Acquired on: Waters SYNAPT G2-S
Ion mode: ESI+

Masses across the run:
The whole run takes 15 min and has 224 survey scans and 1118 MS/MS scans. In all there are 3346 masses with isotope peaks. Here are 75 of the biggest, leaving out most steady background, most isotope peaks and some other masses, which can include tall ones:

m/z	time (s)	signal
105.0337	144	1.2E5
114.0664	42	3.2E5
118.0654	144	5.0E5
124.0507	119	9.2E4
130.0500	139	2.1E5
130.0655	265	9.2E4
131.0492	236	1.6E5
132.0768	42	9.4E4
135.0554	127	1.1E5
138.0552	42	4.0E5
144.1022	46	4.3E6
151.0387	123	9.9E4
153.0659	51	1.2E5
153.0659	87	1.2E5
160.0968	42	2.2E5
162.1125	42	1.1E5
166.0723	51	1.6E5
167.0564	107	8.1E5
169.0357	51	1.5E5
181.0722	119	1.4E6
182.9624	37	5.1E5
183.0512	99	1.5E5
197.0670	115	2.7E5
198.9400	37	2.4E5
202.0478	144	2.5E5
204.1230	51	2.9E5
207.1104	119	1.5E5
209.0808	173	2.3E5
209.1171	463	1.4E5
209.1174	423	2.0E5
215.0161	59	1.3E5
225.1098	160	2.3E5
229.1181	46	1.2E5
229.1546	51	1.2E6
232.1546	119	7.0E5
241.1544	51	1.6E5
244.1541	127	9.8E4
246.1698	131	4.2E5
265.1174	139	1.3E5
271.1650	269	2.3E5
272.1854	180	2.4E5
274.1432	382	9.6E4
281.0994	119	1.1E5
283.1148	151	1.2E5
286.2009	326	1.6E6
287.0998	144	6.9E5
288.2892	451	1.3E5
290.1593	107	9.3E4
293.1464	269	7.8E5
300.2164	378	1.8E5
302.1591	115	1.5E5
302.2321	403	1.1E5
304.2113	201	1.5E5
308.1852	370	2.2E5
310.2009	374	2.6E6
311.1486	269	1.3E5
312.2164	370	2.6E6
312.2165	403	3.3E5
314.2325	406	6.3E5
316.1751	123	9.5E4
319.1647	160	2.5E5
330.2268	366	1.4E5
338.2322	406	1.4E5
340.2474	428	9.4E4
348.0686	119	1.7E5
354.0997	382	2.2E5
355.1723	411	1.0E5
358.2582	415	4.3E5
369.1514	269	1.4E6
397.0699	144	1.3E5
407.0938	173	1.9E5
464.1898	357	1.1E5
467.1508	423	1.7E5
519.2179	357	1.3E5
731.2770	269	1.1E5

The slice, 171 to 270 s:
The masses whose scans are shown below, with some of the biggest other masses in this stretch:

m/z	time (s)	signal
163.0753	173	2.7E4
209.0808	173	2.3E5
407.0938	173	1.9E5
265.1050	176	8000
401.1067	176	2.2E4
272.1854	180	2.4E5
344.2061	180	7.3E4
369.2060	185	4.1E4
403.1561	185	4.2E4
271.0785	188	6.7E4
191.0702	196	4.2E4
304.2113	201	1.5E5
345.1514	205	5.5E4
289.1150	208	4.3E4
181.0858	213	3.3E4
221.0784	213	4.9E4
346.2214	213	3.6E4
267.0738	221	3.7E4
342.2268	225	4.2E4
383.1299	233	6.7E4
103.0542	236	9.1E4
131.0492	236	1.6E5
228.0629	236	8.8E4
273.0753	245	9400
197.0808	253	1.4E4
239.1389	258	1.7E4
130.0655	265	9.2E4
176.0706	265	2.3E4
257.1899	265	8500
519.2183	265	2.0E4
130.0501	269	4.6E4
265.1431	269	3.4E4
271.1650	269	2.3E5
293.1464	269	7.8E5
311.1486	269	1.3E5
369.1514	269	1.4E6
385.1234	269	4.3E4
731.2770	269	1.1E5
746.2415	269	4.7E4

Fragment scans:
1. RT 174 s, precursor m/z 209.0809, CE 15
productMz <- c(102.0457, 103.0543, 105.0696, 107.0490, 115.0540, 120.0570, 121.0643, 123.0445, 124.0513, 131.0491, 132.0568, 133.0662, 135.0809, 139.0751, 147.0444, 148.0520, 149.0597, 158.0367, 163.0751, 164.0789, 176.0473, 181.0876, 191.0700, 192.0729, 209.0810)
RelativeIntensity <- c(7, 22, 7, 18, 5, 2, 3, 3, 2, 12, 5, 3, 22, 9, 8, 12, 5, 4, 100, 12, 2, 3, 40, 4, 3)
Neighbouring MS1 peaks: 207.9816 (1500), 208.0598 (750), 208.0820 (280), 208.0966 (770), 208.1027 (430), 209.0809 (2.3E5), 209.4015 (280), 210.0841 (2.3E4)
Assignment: Ion C11H13O4+, likely [M+H]+ of C11H12O4; structure open. Class: Benzopyrans.
Chance of each structure for C11H12O4 [M+H]+: 6-Methoxymellein, COc1cc(O)c2c(c1)CC(C)OC2=O: 0.06; 8-hydroxy-6-methoxy-5-methyl-3,4-dihydroisochromen-1-one, COc1cc(O)c2c(c1C)CCOC2=O: 0.04; none of these: 0.90
Annotated peaks: 103.0543 = C8H7+; 105.0696 = C8H9+; 107.0490 = C7H7O+; 115.0540 = C9H7+ (loss of C2H6O4); 131.0491 = C9H7O+ (loss of C2H6O3); 135.0809 = C9H11O+ (loss of C2H2O3); 139.0751 = C8H11O2+ (loss of C3H2O2); 147.0444 = C9H7O2+ (loss of C2H6O2); 149.0597 = C9H9O2+ (loss of C2H4O2); 163.0751 = C10H11O2+ (loss of CH2O2); 191.0700 = C11H11O3+ (loss of H2O); 209.0810 = C11H13O4+ (precursor)

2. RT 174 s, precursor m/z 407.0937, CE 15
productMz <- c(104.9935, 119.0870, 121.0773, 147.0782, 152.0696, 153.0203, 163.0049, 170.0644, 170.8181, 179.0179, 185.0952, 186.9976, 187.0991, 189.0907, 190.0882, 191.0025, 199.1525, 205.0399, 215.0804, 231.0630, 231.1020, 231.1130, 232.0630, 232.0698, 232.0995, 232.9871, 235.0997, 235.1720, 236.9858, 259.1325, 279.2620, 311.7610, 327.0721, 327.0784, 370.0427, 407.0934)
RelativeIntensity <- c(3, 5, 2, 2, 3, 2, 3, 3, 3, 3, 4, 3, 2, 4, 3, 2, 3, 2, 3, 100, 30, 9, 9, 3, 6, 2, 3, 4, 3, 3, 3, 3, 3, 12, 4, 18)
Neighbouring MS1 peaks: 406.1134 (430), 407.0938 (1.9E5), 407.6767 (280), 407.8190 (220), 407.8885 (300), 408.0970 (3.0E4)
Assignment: Mass differences fit C6H8O6 to 231.0630. Formula candidates: C15H23N2O7S2+ 0.09.

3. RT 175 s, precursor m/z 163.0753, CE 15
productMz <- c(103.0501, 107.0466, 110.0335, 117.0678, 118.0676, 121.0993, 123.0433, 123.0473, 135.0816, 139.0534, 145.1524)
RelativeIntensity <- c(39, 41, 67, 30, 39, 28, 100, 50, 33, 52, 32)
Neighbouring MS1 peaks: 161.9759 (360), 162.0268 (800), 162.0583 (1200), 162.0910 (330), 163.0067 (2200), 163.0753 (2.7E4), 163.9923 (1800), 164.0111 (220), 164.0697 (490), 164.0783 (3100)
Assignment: Appears at about the same time as scan 1, which has this ion among its fragments, so it may be a piece broken off in the ion source. From this scan alone: Best ion formula, uncertain: C10H11O2+. May be an in-source fragment.

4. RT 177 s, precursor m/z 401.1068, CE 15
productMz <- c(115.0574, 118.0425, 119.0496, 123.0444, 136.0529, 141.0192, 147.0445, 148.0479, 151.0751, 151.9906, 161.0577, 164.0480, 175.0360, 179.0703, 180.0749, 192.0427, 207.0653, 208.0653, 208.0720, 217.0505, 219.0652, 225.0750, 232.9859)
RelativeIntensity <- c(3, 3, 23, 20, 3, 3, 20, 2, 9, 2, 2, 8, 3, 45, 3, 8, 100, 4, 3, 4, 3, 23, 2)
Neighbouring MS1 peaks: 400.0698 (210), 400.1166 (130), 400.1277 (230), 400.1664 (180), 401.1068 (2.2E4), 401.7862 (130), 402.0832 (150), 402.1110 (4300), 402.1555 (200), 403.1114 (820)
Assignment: Ion C17H21O11+, likely [M+H]+ of C17H20O11; structure open.
Chance of each structure for C17H20O11 [M+H]+: Sinapinic acid-O-glucuronide isomer, COc1cc(C=CC(=O)OC2OC(C(=O)O)C(O)C(O)C2O)cc(OC)c1O: 0.15; none of these: 0.85
Annotated peaks: 119.0496 = C8H7O+; 123.0444 = C7H7O2+; 147.0445 = C9H7O2+; 151.0751 = C9H11O2+; 179.0703 = C10H11O3+; 207.0653 = C11H11O4+; 217.0505 = C12H9O4+; 225.0750 = C11H13O5+

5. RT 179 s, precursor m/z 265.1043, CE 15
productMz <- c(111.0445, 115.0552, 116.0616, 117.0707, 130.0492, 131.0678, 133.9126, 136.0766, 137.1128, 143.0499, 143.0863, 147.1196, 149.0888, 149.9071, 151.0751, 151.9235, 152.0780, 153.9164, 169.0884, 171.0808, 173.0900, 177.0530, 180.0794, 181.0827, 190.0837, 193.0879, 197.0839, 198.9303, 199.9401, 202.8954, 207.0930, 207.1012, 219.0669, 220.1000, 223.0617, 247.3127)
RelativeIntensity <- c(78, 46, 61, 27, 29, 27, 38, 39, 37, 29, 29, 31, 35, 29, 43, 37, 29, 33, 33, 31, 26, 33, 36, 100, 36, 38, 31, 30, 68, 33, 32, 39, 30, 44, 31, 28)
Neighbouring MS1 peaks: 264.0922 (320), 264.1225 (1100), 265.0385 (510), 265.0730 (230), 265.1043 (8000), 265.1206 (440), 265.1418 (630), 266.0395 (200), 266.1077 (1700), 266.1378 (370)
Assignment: By mass alone: 115.0552 C9H7+.

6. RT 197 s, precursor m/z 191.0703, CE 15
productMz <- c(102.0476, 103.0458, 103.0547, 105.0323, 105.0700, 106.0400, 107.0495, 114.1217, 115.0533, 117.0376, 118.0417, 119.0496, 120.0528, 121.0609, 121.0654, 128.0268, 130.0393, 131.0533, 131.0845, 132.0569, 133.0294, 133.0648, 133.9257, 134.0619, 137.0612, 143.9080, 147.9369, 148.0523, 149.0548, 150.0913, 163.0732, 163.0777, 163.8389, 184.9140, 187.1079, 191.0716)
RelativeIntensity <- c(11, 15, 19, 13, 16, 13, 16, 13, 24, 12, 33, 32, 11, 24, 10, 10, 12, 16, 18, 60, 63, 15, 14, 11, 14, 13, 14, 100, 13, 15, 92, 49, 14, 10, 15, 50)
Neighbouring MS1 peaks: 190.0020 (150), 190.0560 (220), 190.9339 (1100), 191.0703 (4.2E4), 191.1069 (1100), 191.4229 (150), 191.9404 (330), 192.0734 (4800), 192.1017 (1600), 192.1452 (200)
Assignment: Composition C11H11O3+; not identified further.
Chance of each structure: 3,4-Dimethoxycinnamic acid, COc1ccc(C=CC(=O)O)cc1OC as [M+H-H2O]+: 0.25; 8-methoxy-2H-chromene-6-carbaldehyde, COc1cc(C=O)cc2c1OCC=C2 as [M+H]+: 0.03; none of these: 0.72
Annotated peaks: 103.0547 = C8H7+ (loss of C3H4O3); 105.0323 = C7H5O+ (loss of C4H6O2); 105.0700 = C8H9+ (loss of C3H2O3); 107.0495 = C7H7O+ (loss of C4H4O2); 115.0533 = C9H7+ (loss of C2H4O3); 119.0496 = C8H7O+ (loss of C3H4O2); 121.0654 = C8H9O+ (loss of C3H2O2); 133.0294 = C8H5O2+ (loss of C3H6O); 133.0648 = C9H9O+ (loss of C2H2O2); 137.0612 = C8H9O2+ (loss of C3H2O); 191.0716 = C11H11O3+ (precursor)

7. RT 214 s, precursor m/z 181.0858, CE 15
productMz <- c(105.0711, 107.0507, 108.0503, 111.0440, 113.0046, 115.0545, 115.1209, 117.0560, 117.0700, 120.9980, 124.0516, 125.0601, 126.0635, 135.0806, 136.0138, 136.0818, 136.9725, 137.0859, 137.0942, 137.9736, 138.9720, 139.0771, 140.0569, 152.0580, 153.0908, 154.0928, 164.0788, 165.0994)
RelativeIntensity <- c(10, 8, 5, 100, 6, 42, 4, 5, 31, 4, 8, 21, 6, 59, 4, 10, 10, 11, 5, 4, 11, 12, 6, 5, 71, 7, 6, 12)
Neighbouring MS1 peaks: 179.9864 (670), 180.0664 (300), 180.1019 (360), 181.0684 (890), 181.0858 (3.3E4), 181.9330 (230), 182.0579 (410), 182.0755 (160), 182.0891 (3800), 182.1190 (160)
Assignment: Ion C10H13O3+, likely [M+H]+ of C10H12O3; structure open.
Annotated peaks: 105.0711 = C8H9+ (loss of C2H4O3); 107.0507 = C7H7O+ (loss of C3H6O2); 111.0440 = C6H7O2+ (loss of C4H6O); 115.0545 = C9H7+; 117.0560 = C5H9O3+ (loss of C5H4); 117.0700 = C9H9+ (loss of CH2O2 + H2O); 125.0601 = C7H9O2+ (loss of C3H4O); 135.0806 = C9H11O+ (loss of CH2O2); 153.0908 = C9H13O2+ (loss of CO)

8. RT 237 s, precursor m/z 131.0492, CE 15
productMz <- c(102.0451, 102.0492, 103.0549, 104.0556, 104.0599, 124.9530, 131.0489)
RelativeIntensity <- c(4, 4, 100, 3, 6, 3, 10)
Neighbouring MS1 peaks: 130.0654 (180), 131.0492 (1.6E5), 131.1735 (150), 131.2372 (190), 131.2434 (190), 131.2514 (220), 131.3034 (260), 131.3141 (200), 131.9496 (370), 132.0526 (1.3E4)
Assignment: Composition C9H7O+; not identified further.
Chance of each structure for C9H8O2 [M+H-H2O]+: Cinnamic acid, O=C(O)C=Cc1ccccc1: 0.20; none of these: 0.80
Annotated peaks: 103.0549 = C8H7+ (loss of CO); 131.0489 = C9H7O+ (precursor)

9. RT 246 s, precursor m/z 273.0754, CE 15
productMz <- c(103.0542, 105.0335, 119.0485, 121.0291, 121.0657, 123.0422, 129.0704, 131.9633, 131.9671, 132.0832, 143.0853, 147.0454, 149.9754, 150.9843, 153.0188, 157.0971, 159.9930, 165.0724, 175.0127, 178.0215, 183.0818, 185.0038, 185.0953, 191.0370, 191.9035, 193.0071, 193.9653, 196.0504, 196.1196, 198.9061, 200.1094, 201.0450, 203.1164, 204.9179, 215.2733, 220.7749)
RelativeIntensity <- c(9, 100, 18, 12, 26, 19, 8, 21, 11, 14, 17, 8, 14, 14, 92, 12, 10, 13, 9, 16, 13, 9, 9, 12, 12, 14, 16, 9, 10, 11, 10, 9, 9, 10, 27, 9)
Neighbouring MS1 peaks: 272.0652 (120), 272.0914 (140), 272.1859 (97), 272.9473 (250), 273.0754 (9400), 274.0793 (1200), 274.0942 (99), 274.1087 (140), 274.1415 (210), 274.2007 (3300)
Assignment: Composition C15H13O5+; not identified further.
Chance of each structure for C15H12O5 [M+H]+: naringenin, O=C1CC(c2ccc(O)cc2)Oc2cc(O)cc(O)c21: 0.10; Naringenin chalcone, O=C(C=Cc1ccc(O)cc1)c1c(O)cc(O)cc1O: 0.03; none of these: 0.87
Annotated peaks: 103.0542 = C8H7+; 105.0335 = C7H5O+; 119.0485 = C8H7O+; 121.0291 = C7H5O2+; 121.0657 = C8H9O+; 129.0704 = C10H9+; 143.0853 = C11H11+; 147.0454 = C9H7O2+; 153.0188 = C7H5O4+; 183.0818 = C13H11O+ (loss of C2H2O4); 185.0953 = C13H13O+ (loss of C2O4)

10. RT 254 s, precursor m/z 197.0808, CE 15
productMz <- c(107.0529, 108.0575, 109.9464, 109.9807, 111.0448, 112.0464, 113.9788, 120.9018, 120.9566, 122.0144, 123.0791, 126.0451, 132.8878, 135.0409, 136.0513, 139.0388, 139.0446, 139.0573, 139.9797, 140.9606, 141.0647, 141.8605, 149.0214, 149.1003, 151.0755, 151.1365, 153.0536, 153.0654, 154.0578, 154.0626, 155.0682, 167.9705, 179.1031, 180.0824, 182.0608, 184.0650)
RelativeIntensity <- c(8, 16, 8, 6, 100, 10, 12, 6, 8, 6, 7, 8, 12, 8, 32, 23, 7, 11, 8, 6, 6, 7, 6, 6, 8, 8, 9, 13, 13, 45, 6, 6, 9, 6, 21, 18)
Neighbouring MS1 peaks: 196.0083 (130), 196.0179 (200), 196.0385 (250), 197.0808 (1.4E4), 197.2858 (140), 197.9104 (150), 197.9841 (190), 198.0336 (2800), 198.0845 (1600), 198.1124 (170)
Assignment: Composition C10H13O4+; not identified further.
Annotated peaks: 111.0448 = C6H7O2+ (loss of C4H6O2); 139.0388 = C7H7O3+ (loss of C3H6O); 151.0755 = C9H11O2+ (loss of CH2O2); 153.0536 = C8H9O3+ (loss of C2H4O)

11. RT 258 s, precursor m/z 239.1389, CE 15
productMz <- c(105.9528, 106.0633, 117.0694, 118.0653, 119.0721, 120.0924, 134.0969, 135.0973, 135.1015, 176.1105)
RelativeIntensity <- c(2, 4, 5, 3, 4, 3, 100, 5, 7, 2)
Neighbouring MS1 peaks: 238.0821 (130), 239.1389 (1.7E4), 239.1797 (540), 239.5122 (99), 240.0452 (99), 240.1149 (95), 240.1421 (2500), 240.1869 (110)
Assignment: Ion C12H19N2O3+, likely [M+H]+ of C12H18N2O3; structure open.
Chance of each structure for C12H18N2O3 [M+H]+: CC(=O)NC(CCCCn1cccc1)C(=O)O (in silico): 0.21; none of these: 0.79
Annotated peaks: 117.0694 = C9H9+; 134.0969 = C9H12N+

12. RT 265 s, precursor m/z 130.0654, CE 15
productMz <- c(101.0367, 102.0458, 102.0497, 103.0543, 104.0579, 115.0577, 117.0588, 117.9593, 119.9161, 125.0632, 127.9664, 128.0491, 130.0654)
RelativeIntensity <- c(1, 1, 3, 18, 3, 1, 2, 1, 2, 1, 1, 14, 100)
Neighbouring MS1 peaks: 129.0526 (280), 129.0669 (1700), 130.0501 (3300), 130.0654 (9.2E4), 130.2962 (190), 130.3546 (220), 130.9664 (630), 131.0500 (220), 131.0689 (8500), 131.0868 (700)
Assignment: Composition C9H8N+; not identified further. This scan alone may not settle the call.

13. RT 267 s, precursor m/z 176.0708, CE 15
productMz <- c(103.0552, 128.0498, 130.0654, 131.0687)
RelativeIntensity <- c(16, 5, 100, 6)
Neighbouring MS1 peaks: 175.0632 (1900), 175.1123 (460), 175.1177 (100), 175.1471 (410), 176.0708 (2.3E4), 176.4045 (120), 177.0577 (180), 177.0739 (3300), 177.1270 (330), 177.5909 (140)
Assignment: [M+H]+ of C10H9NO2; best candidate, uncertain: Indole-3-acetic acid, O=C(O)Cc1c[nH]c2ccccc12.
Chance of each structure for C10H9NO2 [M+H]+: Indole-3-acetic acid, O=C(O)Cc1c[nH]c2ccccc12: 0.56; none of these: 0.44
Annotated peaks: 103.0552 = C8H7+ (loss of C2H3NO2); 128.0498 = C9H6N+ (loss of CH4O2); 130.0654 = C9H8N+ (loss of CH2O2)

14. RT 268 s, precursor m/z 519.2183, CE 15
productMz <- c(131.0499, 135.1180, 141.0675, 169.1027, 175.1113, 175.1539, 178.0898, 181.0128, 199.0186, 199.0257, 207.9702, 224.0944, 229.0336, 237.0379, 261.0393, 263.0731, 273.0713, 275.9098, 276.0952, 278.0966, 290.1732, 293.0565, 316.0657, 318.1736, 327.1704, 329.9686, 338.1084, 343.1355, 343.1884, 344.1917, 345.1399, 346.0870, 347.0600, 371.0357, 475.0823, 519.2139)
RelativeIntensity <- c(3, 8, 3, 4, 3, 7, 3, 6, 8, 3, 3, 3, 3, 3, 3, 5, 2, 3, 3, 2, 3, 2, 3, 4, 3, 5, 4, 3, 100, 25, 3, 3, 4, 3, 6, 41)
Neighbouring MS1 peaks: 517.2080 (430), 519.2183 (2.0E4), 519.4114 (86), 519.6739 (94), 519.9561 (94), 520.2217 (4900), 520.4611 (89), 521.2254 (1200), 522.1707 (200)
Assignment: Ion C25H36NaO10+, likely [M+Na]+ of C25H36O10; structure open. This scan alone may not settle the call.
Annotated peaks: 135.1180 = C10H15+; 181.0128 = C8H5O5+; 263.0731 = C8H16NaO8+; 343.1884 = C19H28NaO4+

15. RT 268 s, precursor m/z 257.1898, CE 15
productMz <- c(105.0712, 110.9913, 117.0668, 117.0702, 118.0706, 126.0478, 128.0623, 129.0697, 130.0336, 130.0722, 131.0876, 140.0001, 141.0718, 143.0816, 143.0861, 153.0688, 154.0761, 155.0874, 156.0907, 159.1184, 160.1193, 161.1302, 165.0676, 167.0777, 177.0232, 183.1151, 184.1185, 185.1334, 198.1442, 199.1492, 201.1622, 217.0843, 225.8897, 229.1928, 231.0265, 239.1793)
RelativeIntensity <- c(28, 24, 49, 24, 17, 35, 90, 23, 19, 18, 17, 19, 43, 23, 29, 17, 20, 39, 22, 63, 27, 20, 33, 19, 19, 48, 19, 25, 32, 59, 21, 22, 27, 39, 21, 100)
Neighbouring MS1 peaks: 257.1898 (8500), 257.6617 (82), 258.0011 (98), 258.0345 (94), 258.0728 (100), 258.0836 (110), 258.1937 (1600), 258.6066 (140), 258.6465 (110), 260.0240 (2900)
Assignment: Composition C18H25O+; not identified further. Much of the strong signal is not assigned to this ion.

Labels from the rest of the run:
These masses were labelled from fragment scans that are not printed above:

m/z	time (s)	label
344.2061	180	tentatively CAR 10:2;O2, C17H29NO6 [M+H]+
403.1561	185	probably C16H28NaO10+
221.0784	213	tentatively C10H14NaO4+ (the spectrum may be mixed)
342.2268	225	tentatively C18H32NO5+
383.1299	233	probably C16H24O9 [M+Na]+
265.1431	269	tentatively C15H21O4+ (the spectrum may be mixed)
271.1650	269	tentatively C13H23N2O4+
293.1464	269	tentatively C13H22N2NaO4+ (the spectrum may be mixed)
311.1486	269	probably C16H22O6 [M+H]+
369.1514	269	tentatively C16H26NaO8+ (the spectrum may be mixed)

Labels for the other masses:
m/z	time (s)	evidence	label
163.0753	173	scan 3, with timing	C10H11O2+, probably an in-source fragment of the molecule that gives 209.0808 (C11H12O4)
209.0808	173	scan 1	probably C11H12O4 [M+H]+
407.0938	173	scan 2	no label
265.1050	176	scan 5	no label
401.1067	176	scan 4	probably C17H20O11 [M+H]+
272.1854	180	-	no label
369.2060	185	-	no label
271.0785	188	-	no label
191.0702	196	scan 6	C11H11O3+
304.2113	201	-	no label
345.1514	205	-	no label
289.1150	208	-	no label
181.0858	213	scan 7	probably C10H12O3 [M+H]+
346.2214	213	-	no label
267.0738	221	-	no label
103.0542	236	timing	probably an in-source fragment of the molecule that gives 131.0492 (C9H7O+)
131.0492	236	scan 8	C9H7O+
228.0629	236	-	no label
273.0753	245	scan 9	C15H13O5+
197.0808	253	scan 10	C10H13O4+
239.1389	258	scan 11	probably C12H18N2O3 [M+H]+
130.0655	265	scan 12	probably C9H8N+
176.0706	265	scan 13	tentatively Indole-3-acetic acid, C10H9NO2 [M+H]+
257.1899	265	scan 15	probably C18H25O+ (the spectrum may be mixed)
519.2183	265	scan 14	probably C25H36O10 [M+Na]+
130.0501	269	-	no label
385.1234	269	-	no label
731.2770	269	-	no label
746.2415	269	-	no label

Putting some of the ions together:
- At 173 s, 2 masses probably come from one molecule, C11H12O4: 209.0808 [M+H]+ and 163.0753 fragment.